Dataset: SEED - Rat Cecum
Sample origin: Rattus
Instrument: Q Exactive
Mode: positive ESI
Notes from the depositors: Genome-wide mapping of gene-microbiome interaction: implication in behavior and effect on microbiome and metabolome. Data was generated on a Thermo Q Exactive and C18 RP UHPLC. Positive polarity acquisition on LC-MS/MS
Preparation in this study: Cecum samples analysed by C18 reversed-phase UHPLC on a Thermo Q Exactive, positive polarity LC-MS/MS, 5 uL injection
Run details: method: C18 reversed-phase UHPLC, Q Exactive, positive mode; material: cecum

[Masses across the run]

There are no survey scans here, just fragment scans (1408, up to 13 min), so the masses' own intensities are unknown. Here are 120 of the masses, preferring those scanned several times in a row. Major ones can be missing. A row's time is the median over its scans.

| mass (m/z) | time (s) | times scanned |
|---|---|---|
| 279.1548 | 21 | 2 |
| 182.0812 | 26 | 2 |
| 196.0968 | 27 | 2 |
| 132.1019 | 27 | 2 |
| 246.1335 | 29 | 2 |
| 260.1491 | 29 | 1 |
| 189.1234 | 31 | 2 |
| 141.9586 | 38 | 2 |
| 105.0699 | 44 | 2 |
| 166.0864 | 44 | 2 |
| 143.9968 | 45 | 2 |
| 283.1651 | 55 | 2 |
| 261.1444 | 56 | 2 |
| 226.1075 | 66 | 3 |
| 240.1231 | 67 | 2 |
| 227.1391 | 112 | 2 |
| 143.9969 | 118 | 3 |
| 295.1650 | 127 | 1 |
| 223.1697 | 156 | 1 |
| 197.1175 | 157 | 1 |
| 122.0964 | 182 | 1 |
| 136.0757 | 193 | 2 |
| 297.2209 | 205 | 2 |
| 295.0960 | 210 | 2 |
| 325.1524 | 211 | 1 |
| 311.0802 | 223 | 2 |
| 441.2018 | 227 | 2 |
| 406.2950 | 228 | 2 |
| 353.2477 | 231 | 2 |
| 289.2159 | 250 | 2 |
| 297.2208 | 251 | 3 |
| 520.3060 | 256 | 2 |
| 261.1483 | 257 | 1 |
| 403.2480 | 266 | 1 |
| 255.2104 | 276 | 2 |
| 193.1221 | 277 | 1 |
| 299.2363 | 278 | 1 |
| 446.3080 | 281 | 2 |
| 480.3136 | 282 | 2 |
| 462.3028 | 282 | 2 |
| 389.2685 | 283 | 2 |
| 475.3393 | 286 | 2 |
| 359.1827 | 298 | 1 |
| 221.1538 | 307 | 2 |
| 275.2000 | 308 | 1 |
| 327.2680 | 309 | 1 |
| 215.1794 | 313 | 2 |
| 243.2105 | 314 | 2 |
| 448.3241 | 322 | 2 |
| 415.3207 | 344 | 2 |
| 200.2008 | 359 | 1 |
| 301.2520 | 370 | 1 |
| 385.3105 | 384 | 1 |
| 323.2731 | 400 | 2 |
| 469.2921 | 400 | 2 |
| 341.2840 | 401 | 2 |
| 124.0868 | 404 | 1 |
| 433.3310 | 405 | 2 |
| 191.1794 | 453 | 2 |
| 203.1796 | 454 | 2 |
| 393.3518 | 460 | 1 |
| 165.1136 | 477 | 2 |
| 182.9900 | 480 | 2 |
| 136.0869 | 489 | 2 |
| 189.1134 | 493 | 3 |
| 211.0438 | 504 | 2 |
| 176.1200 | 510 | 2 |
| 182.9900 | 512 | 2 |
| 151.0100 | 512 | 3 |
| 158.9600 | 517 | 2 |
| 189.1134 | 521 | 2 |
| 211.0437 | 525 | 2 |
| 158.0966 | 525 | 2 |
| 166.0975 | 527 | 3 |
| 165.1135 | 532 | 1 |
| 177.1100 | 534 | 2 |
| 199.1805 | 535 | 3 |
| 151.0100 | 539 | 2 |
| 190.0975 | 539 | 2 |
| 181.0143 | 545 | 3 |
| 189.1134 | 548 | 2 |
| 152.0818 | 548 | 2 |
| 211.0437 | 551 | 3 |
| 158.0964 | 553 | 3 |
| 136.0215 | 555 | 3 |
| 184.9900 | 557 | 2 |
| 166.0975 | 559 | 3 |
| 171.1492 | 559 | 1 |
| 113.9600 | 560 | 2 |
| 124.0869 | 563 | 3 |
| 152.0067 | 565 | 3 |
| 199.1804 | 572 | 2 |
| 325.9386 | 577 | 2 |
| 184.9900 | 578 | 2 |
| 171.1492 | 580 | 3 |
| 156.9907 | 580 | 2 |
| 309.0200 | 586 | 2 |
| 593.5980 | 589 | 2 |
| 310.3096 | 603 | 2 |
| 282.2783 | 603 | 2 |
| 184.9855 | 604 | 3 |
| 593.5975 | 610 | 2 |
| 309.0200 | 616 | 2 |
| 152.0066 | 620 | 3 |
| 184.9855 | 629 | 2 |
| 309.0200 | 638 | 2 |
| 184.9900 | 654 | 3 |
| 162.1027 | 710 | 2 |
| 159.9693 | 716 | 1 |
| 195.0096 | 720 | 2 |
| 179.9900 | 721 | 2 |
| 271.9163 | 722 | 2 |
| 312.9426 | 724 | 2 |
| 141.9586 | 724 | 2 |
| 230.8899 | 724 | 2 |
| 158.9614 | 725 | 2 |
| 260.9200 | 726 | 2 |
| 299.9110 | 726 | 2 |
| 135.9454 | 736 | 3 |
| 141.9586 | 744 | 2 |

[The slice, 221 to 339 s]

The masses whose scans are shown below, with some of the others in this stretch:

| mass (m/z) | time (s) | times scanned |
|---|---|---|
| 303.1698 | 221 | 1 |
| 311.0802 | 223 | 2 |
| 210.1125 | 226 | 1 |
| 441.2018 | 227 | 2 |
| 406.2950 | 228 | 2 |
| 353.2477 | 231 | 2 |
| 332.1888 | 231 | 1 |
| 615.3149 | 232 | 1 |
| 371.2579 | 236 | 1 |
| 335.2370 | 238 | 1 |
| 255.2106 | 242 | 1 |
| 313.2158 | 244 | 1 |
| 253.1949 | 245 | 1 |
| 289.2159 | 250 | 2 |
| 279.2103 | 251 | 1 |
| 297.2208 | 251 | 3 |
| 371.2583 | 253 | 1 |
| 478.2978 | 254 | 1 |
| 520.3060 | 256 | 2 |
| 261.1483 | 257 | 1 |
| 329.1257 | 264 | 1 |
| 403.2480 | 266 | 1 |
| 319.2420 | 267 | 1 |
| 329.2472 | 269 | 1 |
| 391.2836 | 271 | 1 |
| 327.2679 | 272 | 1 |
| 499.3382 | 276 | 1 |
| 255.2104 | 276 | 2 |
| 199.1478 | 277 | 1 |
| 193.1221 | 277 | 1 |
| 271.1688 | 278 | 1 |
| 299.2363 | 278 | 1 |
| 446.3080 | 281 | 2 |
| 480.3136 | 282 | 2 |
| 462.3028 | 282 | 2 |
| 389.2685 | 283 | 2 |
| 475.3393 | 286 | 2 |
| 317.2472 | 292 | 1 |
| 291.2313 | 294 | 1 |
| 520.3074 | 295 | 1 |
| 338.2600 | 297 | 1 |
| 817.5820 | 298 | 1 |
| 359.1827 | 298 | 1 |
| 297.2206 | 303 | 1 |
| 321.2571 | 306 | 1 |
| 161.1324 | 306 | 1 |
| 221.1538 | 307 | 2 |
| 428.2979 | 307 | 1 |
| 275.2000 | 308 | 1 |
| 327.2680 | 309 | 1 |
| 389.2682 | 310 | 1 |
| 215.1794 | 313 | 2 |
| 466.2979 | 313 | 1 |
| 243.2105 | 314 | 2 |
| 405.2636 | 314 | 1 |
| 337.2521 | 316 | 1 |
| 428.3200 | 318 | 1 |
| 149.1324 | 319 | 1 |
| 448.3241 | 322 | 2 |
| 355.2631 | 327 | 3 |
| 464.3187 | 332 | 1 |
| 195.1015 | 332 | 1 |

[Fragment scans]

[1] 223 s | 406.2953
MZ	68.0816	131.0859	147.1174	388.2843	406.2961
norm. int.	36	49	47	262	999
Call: The ion is C24H40NO4+.
Peaks:
- 131.0859: C10H11+
- 147.1174: C11H15+
- 388.2843: C24H38NO3+ (loss of H2O)
- 406.2961: C24H40NO4+ precursor

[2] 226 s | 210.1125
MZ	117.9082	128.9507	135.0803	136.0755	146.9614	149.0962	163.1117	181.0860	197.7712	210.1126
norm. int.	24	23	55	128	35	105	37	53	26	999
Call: Ion C11H16NO3+, likely [M+H]+ of C11H15NO3; structure open.
Peaks:
- 135.0803: C9H11O+ (loss of C2H5NO2)
- 136.0755: C8H10NO+ (loss of C3H6O2)
- 149.0962: C10H13O+ (loss of CH3NO2)
- 181.0860: C10H13O3+ (loss of CH3N)
- 210.1126: C11H16NO3+ precursor

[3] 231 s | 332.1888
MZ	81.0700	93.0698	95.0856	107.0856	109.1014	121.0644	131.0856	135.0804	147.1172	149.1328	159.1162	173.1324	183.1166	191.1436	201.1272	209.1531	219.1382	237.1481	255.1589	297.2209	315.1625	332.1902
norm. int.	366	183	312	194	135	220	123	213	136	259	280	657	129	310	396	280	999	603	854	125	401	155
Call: The ion is C16H30NO4S+.
Peaks:
- 81.0700: C6H9+
- 93.0698: C7H9+
- 95.0856: C7H11+
- 107.0856: C8H11+
- 109.1014: C8H13+
- 121.0644: C8H9O+
- 131.0856: C10H11+
- 135.0804: C9H11O+
- 147.1172: C11H15+
- 149.1328: C11H17+ (loss of C5H13NO4S)
- 159.1162: C12H15+
- 173.1324: C13H17+
- 183.1166: C14H15+
- 191.1436: C13H19O+
- 201.1272: C14H17O+
- 209.1531: C13H21O2+ (loss of C3H9NO2S)
- 219.1382: C14H19O2+
- 237.1481: C14H21O3+
- 255.1589: C14H23O4+ (loss of C2H7NS)
- 315.1625: C16H27O4S+ (loss of NH3)
- 332.1902: C16H30NO4S+ precursor

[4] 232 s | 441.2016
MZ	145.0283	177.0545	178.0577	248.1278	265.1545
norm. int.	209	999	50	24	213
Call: C24H28N2O6, seen as [M+H]+. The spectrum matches Diferuloyl putrescine, O(C)c1cc(C=CC(=O)NCCCCNC(=O)C=Cc2ccc(O)c(OC)c2)ccc1O (MSI level 2).
Peaks:
- 145.0283: C9H5O2+
- 177.0545: C10H9O3+ feruloyl acylium
- 248.1278: C14H18NO3+ (piece *CCCCNC(=O)C=Cc1ccc(O)c(OC)c1)
- 265.1545: C14H21N2O3+ (piece *NCCCCNC(=O)C=Cc1ccc(O)c(OC)c1)

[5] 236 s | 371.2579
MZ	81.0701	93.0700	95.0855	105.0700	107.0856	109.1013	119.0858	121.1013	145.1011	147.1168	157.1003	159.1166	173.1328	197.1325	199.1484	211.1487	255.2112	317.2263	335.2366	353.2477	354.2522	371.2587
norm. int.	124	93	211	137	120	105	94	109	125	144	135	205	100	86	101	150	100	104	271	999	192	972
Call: The ion is C24H35O3+. Likely class: Steroids and steroid derivatives.
Peaks:
- 81.0701: C6H9+
- 93.0700: C7H9+
- 95.0855: C7H11+
- 105.0700: C8H9+
- 107.0856: C8H11+
- 109.1013: C8H13+
- 119.0858: C9H11+
- 121.1013: C9H13+
- 145.1011: C11H13+
- 147.1168: C11H15+
- 157.1003: C12H13+
- 159.1166: C12H15+
- 173.1328: C13H17+ (loss of C11H18O3)
- 197.1325: C15H17+ (loss of C9H18O3)
- 199.1484: C15H19+ (loss of C9H16O3)
- 211.1487: C16H19+ (loss of C8H16O3)
- 255.2112: C19H27+ (loss of C5H8O3)
- 317.2263: C24H29+ (loss of 3 H2O)
- 335.2366: C24H31O+ (loss of 2 H2O)
- 353.2477: C24H33O2+ (loss of H2O)
- 371.2587: C24H35O3+ precursor

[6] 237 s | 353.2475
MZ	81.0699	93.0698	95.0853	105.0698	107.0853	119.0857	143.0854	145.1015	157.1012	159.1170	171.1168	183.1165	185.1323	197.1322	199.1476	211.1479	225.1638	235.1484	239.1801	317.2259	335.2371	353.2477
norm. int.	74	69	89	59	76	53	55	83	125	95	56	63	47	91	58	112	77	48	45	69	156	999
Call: The ion is C24H33O2+.
Peaks:
- 81.0699: C6H9+
- 93.0698: C7H9+
- 95.0853: C7H11+
- 105.0698: C8H9+
- 107.0853: C8H11+
- 119.0857: C9H11+
- 143.0854: C11H11+
- 145.1015: C11H13+
- 157.1012: C12H13+ (loss of C12H20O2)
- 159.1170: C12H15+ (loss of C12H18O2)
- 171.1168: C13H15+ (loss of C11H18O2)
- 183.1165: C14H15+ (loss of C10H18O2)
- 185.1323: C14H17+ (loss of C10H16O2)
- 197.1322: C15H17+ (loss of C9H16O2)
- 199.1476: C15H19+ (loss of C9H14O2)
- 211.1479: C16H19+ (loss of C8H14O2)
- 225.1638: C17H21+ (loss of C7H12O2)
- 235.1484: C18H19+ (loss of C6H14O2)
- 239.1801: C18H23+ (loss of C6H10O2)
- 317.2259: C24H29+ (loss of 2 H2O)
- 335.2371: C24H31O+ (loss of H2O)
- 353.2477: C24H33O2+ precursor

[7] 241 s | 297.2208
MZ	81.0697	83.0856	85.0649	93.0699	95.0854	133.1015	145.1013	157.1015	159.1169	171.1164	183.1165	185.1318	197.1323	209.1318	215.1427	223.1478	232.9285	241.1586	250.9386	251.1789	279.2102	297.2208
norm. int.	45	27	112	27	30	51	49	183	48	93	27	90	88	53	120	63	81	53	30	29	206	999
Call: The ion is C21H29O+.
Peaks:
- 81.0697: C6H9+
- 83.0856: C6H11+
- 85.0649: C5H9O+
- 93.0699: C7H9+
- 95.0854: C7H11+
- 133.1015: C10H13+ (loss of C11H16O)
- 145.1013: C11H13+ (loss of C10H16O)
- 157.1015: C12H13+ (loss of C9H16O)
- 159.1169: C12H15+ (loss of C9H14O)
- 171.1164: C13H15+ (loss of C8H14O)
- 183.1165: C14H15+ (loss of C7H14O)
- 185.1318: C14H17+ (loss of C7H12O)
- 197.1323: C15H17+ (loss of C6H12O)
- 209.1318: C16H17+ (loss of C5H12O)
- 215.1427: C15H19O+ (loss of C6H10)
- 223.1478: C17H19+ (loss of C4H10O)
- 241.1586: C17H21O+ (loss of C4H8)
- 251.1789: C19H23+ (loss of C2H6O)
- 279.2102: C21H27+ (loss of H2O)
- 297.2208: C21H29O+ precursor

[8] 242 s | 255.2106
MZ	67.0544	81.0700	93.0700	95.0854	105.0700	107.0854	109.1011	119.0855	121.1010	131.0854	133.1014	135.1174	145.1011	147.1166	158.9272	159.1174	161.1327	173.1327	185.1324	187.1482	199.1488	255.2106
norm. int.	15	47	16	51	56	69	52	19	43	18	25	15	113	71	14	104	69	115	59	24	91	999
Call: The ion is C19H27+. Likely class: Steroids and steroid derivatives.
Peaks:
- 67.0544: C5H7+ (loss of C14H20)
- 81.0700: C6H9+ (loss of C13H18)
- 93.0700: C7H9+ (loss of C12H18)
- 95.0854: C7H11+ (loss of C12H16)
- 105.0700: C8H9+ (loss of C11H18)
- 107.0854: C8H11+ (loss of C11H16)
- 109.1011: C8H13+ (loss of C11H14)
- 119.0855: C9H11+ (loss of C10H16)
- 121.1010: C9H13+ (loss of C10H14)
- 131.0854: C10H11+ (loss of C9H16)
- 133.1014: C10H13+ (loss of C9H14)
- 135.1174: C10H15+ (loss of C9H12)
- 145.1011: C11H13+ (loss of C8H14)
- 147.1166: C11H15+ (loss of C8H12)
- 159.1174: C12H15+ (loss of C7H12)
- 161.1327: C12H17+ (loss of C7H10)
- 173.1327: C13H17+ (loss of C6H10)
- 185.1324: C14H17+ (loss of C5H10)
- 187.1482: C14H19+ (loss of C5H8)
- 199.1488: C15H19+ (loss of C4H8)
- 255.2106: C19H27+ precursor

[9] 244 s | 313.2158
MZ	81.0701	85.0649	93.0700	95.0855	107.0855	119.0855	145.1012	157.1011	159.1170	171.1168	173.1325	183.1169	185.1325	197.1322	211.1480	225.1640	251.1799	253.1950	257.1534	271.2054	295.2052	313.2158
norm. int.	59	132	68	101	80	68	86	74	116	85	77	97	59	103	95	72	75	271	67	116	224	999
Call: The ion is C21H29O2+.
Peaks:
- 81.0701: C6H9+
- 85.0649: C5H9O+
- 93.0700: C7H9+
- 95.0855: C7H11+
- 107.0855: C8H11+
- 119.0855: C9H11+ (loss of C12H18O2)
- 145.1012: C11H13+ (loss of C10H16O2)
- 157.1011: C12H13+ (loss of C9H16O2)
- 159.1170: C12H15+ (loss of C9H14O2)
- 171.1168: C13H15+ (loss of C8H14O2)
- 173.1325: C13H17+ (loss of C8H12O2)
- 183.1169: C14H15+ (loss of C7H14O2)
- 185.1325: C14H17+ (loss of C7H12O2)
- 197.1322: C15H17+ (loss of C6H12O2)
- 211.1480: C16H19+ (loss of C5H10O2)
- 225.1640: C17H21+ (loss of C4H8O2)
- 251.1799: C19H23+ (loss of C2H6O2)
- 253.1950: C19H25+ (loss of C2H4O2)
- 257.1534: C17H21O2+ (loss of C4H8)
- 271.2054: C19H27O+ (loss of C2H2O)
- 295.2052: C21H27O+ (loss of H2O)
- 313.2158: C21H29O2+ precursor

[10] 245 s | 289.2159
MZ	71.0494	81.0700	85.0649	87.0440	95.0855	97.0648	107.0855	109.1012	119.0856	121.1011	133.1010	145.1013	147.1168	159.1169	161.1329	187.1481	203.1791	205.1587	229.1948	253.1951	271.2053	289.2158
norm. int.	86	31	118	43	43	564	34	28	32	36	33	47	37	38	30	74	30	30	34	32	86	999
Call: The ion is C19H29O2+.
Peaks:
- 71.0494: C4H7O+
- 81.0700: C6H9+
- 85.0649: C5H9O+
- 87.0440: C4H7O2+
- 95.0855: C7H11+ (loss of C12H18O2)
- 97.0648: C6H9O+ (loss of C13H20O)
- 107.0855: C8H11+ (loss of C11H18O2)
- 109.1012: C8H13+ (loss of C11H16O2)
- 119.0856: C9H11+ (loss of C10H18O2)
- 121.1011: C9H13+ (loss of C10H16O2)
- 133.1010: C10H13+ (loss of C9H16O2)
- 145.1013: C11H13+ (loss of C8H16O2)
- 147.1168: C11H15+ (loss of C8H14O2)
- 159.1169: C12H15+ (loss of C7H14O2)
- 161.1329: C12H17+ (loss of C7H12O2)
- 187.1481: C14H19+ (loss of C5H10O2)
- 203.1791: C15H23+ (loss of C4H6O2)
- 205.1587: C14H21O+ (loss of C5H8O)
- 229.1948: C17H25+ (loss of C2H4O2)
- 253.1951: C19H25+ (loss of 2 H2O)
- 271.2053: C19H27O+ (loss of H2O)
- 289.2158: C19H29O2+ precursor

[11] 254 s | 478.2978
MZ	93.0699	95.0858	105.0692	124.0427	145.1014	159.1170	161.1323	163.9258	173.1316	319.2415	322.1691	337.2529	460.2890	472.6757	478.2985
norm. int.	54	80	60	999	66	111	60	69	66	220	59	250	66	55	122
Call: Best ion formula, uncertain: C27H44NO4S+. Another ion of the same compound would help confirm this.
Peaks:
- 93.0699: C7H9+
- 95.0858: C7H11+
- 105.0692: C8H9+
- 124.0427: C3H10NO2S+
- 145.1014: C11H13+
- 159.1170: C12H15+
- 161.1323: C12H17+
- 173.1316: C13H17+
- 319.2415: C24H31+
- 337.2529: C24H33O+
- 460.2890: C27H42NO3S+ (loss of H2O)
- 478.2985: C27H44NO4S+ precursor

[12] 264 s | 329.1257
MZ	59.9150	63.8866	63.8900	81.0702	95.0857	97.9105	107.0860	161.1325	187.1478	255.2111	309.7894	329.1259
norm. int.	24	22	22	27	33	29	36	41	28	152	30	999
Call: Low-mass fragments fit 161.1325 C12H17+, 107.0860 C8H11+, 95.0857 C7H11+, 81.0702 C6H9+.

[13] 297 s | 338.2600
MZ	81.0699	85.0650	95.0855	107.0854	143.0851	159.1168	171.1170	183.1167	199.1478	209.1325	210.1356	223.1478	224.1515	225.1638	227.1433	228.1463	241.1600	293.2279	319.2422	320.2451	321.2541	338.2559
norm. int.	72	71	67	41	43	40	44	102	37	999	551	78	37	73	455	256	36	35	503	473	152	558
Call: Low-mass fragments fit 95.0855 C7H11+, 85.0650 C5H9O+, 81.0699 C6H9+.

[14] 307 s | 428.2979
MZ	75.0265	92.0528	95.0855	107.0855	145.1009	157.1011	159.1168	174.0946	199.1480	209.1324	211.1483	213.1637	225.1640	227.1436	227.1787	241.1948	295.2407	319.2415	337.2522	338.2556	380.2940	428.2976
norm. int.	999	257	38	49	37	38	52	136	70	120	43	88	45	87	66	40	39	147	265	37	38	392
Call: Best ion formula, uncertain: C27H42NOS+.
Peaks:
- 75.0265: C3H7S+
- 92.0528: C3H10NS+
- 107.0855: C8H11+
- 159.1168: C12H15+
- 174.0946: C8H16NOS+
- 199.1480: C15H19+
- 209.1324: C16H17+
- 211.1483: C16H19+
- 213.1637: C16H21+
- 225.1640: C17H21+
- 227.1436: C16H19O+
- 227.1787: C17H23+
- 319.2415: C24H31+
- 337.2522: C24H33O+ (loss of C3H9NS)
- 428.2976: C27H42NOS+ precursor

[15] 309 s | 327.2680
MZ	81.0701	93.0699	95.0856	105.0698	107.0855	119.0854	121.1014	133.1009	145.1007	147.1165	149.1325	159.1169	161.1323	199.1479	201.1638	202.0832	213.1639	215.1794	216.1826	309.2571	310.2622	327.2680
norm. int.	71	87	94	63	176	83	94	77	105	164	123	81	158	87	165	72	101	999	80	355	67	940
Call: The ion is C23H35O+. Likely class: Steroids and steroid derivatives.
Possible structures for C23H34O [M+H]+ (probability):
- C=C1C=CCC23CCC4C(CCC5CC(O)CCC54C)C2CCC13 (7%)
- C#CC(C)C1CCC2C3CC=C4CC(O)CCC4(C)C3CCC12C (6%)
- CC1CC(O)CC2CCC3=C4CCC5CCCCC5C4=CCC3C12 (3%)
- none of these (84%)
Peaks:
- 81.0701: C6H9+
- 93.0699: C7H9+
- 95.0856: C7H11+
- 105.0698: C8H9+
- 107.0855: C8H11+
- 119.0854: C9H11+
- 121.1014: C9H13+
- 133.1009: C10H13+ (loss of C13H22O)
- 145.1007: C11H13+ (loss of C12H22O)
- 147.1165: C11H15+ (loss of C12H20O)
- 149.1325: C11H17+ (loss of C12H18O)
- 159.1169: C12H15+ (loss of C11H20O)
- 161.1323: C12H17+ (loss of C11H18O)
- 199.1479: C15H19+ (loss of C8H16O)
- 201.1638: C15H21+ (loss of C8H14O)
- 213.1639: C16H21+ (loss of C7H14O)
- 215.1794: C16H23+ (loss of C7H12O)
- 309.2571: C23H33+ (loss of H2O)
- 327.2680: C23H35O+ precursor

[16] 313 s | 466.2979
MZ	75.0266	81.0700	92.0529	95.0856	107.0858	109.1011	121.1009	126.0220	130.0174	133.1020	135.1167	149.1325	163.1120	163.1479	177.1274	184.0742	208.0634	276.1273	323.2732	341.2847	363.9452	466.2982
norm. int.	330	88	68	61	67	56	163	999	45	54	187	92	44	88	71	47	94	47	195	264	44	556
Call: The ion is C26H44NO4S+.
Peaks:
- 75.0266: C3H7S+
- 81.0700: C6H9+
- 92.0529: C3H10NS+
- 95.0856: C7H11+
- 107.0858: C8H11+
- 109.1011: C8H13+
- 121.1009: C9H13+
- 126.0220: C2H8NO3S+
- 133.1020: C10H13+
- 135.1167: C10H15+
- 149.1325: C11H17+
- 163.1120: C11H15O+
- 163.1479: C12H19+
- 177.1274: C12H17O+
- 208.0634: C7H14NO4S+
- 276.1273: C12H22NO4S+ (loss of C14H22)
- 323.2732: C24H35+
- 341.2847: C24H37O+ (loss of C2H7NO3S)
- 466.2982: C26H44NO4S+ precursor

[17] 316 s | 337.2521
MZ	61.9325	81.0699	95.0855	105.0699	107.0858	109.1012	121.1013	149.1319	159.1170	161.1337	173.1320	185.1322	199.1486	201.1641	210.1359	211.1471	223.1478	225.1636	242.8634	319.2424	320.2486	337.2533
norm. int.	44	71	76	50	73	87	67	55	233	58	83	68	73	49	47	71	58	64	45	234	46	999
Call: Best ion formula, uncertain: C24H33O+.
Peaks:
- 81.0699: C6H9+
- 95.0855: C7H11+
- 105.0699: C8H9+
- 107.0858: C8H11+
- 109.1012: C8H13+
- 121.1013: C9H13+
- 149.1319: C11H17+ (loss of C13H16O)
- 159.1170: C12H15+ (loss of C12H18O)
- 173.1320: C13H17+ (loss of C11H16O)
- 185.1322: C14H17+ (loss of C10H16O)
- 199.1486: C15H19+ (loss of C9H14O)
- 201.1641: C15H21+ (loss of C9H12O)
- 223.1478: C17H19+ (loss of C7H14O)
- 225.1636: C17H21+ (loss of C7H12O)
- 319.2424: C24H31+ (loss of H2O)
- 337.2533: C24H33O+ precursor

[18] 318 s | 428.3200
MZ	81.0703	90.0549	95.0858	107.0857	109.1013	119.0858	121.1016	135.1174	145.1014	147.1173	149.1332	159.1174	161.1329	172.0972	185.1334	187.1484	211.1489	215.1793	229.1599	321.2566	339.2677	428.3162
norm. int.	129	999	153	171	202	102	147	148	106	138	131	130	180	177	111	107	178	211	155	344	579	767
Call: Ranked ion formulas (unconfirmed): C24H46NO3S+, score 0.15. Low-mass fragments fit 172.0972 C8H14NO3+, 161.1329 C12H17+, 159.1174 C12H15+, 147.1173 C11H15+, 145.1014 C11H13+, 135.1174 C10H15+, 121.1016 C9H13+, 119.0858 C9H11+, 109.1013 C8H13+, 107.0857 C8H11+, 95.0858 C7H11+, 90.0549 C3H8NO2+, 81.0703 C6H9+.

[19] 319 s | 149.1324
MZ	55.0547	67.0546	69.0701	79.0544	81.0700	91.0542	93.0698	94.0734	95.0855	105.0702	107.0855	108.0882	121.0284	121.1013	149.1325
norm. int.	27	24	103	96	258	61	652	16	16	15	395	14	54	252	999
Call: The ion is C11H17+.
Peaks:
- 55.0547: C4H7+ (loss of C7H10)
- 69.0701: C5H9+ (loss of C6H8)
- 79.0544: C6H7+ (loss of C5H10)
- 81.0700: C6H9+ (loss of C5H8)
- 91.0542: C7H7+ (loss of C4H10)
- 93.0698: C7H9+ (loss of C4H8)
- 107.0855: C8H11+ (loss of C3H6)
- 121.1013: C9H13+ (loss of C2H4)
- 149.1325: C11H17+ precursor

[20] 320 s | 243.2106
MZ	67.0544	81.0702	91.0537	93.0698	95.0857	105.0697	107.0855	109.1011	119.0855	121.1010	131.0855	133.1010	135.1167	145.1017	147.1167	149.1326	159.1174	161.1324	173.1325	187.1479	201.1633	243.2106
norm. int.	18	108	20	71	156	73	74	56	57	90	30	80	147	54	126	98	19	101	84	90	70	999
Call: The ion is C18H27+.
Peaks:
- 67.0544: C5H7+ (loss of C13H20)
- 81.0702: C6H9+ (loss of C12H18)
- 91.0537: C7H7+ (loss of C11H20)
- 93.0698: C7H9+ (loss of C11H18)
- 95.0857: C7H11+ (loss of C11H16)
- 105.0697: C8H9+ (loss of C10H18)
- 107.0855: C8H11+ (loss of C10H16)
- 109.1011: C8H13+ (loss of C10H14)
- 119.0855: C9H11+ (loss of C9H16)
- 121.1010: C9H13+ (loss of C9H14)
- 131.0855: C10H11+ (loss of C8H16)
- 133.1010: C10H13+ (loss of C8H14)
- 135.1167: C10H15+ (loss of C8H12)
- 145.1017: C11H13+ (loss of C7H14)
- 147.1167: C11H15+ (loss of C7H12)
- 149.1326: C11H17+ (loss of C7H10)
- 159.1174: C12H15+ (loss of C6H12)
- 161.1324: C12H17+ (loss of C6H10)
- 173.1325: C13H17+ (loss of C5H10)
- 187.1479: C14H19+ (loss of C4H8)
- 201.1633: C15H21+ (loss of C3H6)
- 243.2106: C18H27+ precursor

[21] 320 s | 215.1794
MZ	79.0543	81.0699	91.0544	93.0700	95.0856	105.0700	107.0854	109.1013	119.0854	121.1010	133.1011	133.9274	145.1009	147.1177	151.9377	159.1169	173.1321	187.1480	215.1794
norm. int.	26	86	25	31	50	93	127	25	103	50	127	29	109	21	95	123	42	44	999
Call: The ion is C16H23+.
Peaks:
- 79.0543: C6H7+ (loss of C10H16)
- 81.0699: C6H9+ (loss of C10H14)
- 91.0544: C7H7+ (loss of C9H16)
- 93.0700: C7H9+ (loss of C9H14)
- 95.0856: C7H11+ (loss of C9H12)
- 105.0700: C8H9+ (loss of C8H14)
- 107.0854: C8H11+ (loss of C8H12)
- 109.1013: C8H13+ (loss of C8H10)
- 119.0854: C9H11+ (loss of C7H12)
- 121.1010: C9H13+ (loss of C7H10)
- 133.1011: C10H13+ (loss of C6H10)
- 145.1009: C11H13+ (loss of C5H10)
- 147.1177: C11H15+ (loss of C5H8)
- 159.1169: C12H15+ (loss of C4H8)
- 173.1321: C13H17+ (loss of C3H6)
- 187.1480: C14H19+ (loss of C2H4)
- 215.1794: C16H23+ precursor

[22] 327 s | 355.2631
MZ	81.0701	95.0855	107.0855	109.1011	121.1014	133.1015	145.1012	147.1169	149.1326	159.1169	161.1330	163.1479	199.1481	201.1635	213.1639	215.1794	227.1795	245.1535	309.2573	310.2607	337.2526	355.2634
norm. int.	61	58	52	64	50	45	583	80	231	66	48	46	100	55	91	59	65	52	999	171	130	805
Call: The ion is C24H35O2+.
Peaks:
- 81.0701: C6H9+
- 95.0855: C7H11+
- 107.0855: C8H11+
- 109.1011: C8H13+
- 121.1014: C9H13+
- 133.1015: C10H13+
- 145.1012: C11H13+
- 147.1169: C11H15+
- 149.1326: C11H17+
- 159.1169: C12H15+ (loss of C12H20O2)
- 161.1330: C12H17+ (loss of C12H18O2)
- 163.1479: C12H19+ (loss of C12H16O2)
- 199.1481: C15H19+ (loss of C9H16O2)
- 201.1635: C15H21+ (loss of C9H14O2)
- 213.1639: C16H21+ (loss of C8H14O2)
- 215.1794: C16H23+ (loss of C8H12O2)
- 227.1795: C17H23+ (loss of C7H12O2)
- 245.1535: C16H21O2+ (loss of C8H14)
- 309.2573: C23H33+ (loss of CH2O2)
- 337.2526: C24H33O+ (loss of H2O)
- 355.2634: C24H35O2+ precursor

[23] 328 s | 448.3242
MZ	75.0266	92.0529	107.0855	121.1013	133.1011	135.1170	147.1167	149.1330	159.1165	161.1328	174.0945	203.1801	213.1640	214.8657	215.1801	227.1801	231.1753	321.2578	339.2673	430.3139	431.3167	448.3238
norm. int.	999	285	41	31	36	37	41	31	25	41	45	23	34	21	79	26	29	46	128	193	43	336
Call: Best ion formula, uncertain: C27H46NO2S+.
Possible structures for C27H47NO3S [M+H-H2O]+ (probability):
- CSCCNC(=O)CCC(C)C1CCC2C3C(O)CC4CC(O)CCC4(C)C3CCC12C (41%)
- CSCCNC(=O)CCC(C)C1CCC2C3CCC4CC(O)CCC4(C)C3CC(O)C12C (5%)
- none of these (54%)
Peaks:
- 75.0266: C3H7S+
- 92.0529: C3H10NS+
- 107.0855: C8H11+
- 147.1167: C11H15+
- 161.1328: C12H17+
- 174.0945: C8H16NOS+
- 215.1801: C16H23+
- 321.2578: C24H33+
- 339.2673: C24H35O+
- 430.3139: C27H44NOS+ (loss of H2O)
- 448.3238: C27H46NO2S+ precursor

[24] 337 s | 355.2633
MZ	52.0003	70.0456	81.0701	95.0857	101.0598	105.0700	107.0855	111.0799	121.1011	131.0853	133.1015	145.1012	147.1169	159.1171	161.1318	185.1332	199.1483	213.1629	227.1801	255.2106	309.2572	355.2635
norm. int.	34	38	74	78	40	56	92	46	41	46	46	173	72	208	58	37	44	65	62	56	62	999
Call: The ion is C24H35O2+.
Peaks:
- 81.0701: C6H9+
- 95.0857: C7H11+
- 101.0598: C5H9O2+
- 105.0700: C8H9+
- 107.0855: C8H11+
- 111.0799: C7H11O+
- 121.1011: C9H13+
- 131.0853: C10H11+
- 133.1015: C10H13+
- 145.1012: C11H13+
- 147.1169: C11H15+
- 159.1171: C12H15+ (loss of C12H20O2)
- 161.1318: C12H17+ (loss of C12H18O2)
- 185.1332: C14H17+ (loss of C10H18O2)
- 199.1483: C15H19+ (loss of C9H16O2)
- 213.1629: C16H21+ (loss of C8H14O2)
- 227.1801: C17H23+ (loss of C7H12O2)
- 255.2106: C19H27+ (loss of C5H8O2)
- 309.2572: C23H33+ (loss of CH2O2)
- 355.2635: C24H35O2+ precursor

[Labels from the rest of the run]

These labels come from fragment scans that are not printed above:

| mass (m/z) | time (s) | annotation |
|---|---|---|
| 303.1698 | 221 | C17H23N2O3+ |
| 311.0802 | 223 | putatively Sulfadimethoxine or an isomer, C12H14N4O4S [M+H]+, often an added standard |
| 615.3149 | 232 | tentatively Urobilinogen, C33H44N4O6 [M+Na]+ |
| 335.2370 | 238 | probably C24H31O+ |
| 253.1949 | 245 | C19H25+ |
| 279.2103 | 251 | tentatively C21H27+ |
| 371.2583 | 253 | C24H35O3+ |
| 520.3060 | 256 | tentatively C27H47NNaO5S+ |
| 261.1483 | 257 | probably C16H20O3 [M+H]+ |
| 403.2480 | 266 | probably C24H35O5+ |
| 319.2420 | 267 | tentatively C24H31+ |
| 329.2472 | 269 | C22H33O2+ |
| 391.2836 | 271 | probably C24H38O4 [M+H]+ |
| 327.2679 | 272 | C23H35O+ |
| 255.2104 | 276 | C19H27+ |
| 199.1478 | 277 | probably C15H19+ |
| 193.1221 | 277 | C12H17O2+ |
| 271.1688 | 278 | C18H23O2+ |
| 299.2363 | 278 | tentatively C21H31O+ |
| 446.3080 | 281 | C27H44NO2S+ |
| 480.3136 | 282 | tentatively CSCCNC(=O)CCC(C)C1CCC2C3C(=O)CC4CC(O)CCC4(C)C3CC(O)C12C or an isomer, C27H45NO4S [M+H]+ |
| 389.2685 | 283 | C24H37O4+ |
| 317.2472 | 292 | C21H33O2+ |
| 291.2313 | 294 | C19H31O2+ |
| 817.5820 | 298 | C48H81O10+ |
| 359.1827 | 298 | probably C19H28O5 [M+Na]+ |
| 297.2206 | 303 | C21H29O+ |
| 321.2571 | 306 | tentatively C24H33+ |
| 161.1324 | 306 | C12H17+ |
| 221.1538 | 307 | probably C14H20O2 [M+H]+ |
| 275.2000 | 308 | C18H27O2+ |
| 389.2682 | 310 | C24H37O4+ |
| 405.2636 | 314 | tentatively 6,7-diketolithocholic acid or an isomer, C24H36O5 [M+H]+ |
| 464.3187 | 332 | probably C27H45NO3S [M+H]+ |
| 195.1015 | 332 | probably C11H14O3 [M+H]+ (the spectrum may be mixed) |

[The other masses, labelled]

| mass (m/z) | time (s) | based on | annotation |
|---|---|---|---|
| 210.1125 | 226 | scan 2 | probably C11H15NO3 [M+H]+ |
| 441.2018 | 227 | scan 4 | putatively Diferuloyl putrescine, C24H28N2O6 [M+H]+ |
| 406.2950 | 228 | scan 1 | C24H40NO4+ |
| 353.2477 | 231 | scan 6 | C24H33O2+ |
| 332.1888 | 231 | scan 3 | C16H30NO4S+ |
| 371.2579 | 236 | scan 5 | C24H35O3+ |
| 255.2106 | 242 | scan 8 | C19H27+ |
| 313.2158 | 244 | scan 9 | C21H29O2+ |
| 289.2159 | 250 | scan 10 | C19H29O2+ |
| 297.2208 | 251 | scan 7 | C21H29O+ |
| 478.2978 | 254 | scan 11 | tentatively C27H44NO4S+ |
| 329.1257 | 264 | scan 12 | unassigned |
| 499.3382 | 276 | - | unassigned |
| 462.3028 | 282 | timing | probably [M+H-H2O]+ of the molecule that gives 480.3136 (C27H45NO4S) |
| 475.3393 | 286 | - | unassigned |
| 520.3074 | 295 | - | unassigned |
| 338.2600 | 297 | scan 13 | unassigned |
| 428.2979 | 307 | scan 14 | tentatively C27H42NOS+ |
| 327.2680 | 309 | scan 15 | C23H35O+ |
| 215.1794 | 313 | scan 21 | C16H23+ |
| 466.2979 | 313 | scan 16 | C26H44NO4S+ |
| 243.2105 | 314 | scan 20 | C18H27+ |
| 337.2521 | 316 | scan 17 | tentatively C24H33O+ |
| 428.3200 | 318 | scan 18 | unassigned |
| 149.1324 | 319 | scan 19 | C11H17+ |
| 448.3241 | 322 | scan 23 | tentatively C27H46NO2S+ |
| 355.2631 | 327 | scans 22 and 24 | C24H35O2+ |

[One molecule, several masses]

- At 282 s, 2 masses probably come from one molecule, tentatively CSCCNC(=O)CCC(C)C1CCC2C3C(=O)CC4CC(O)CCC4(C)C3CC(O)C12C or an isomer (C27H45NO4S): 480.3136 [M+H]+ and 462.3028 [M+H-H2O]+.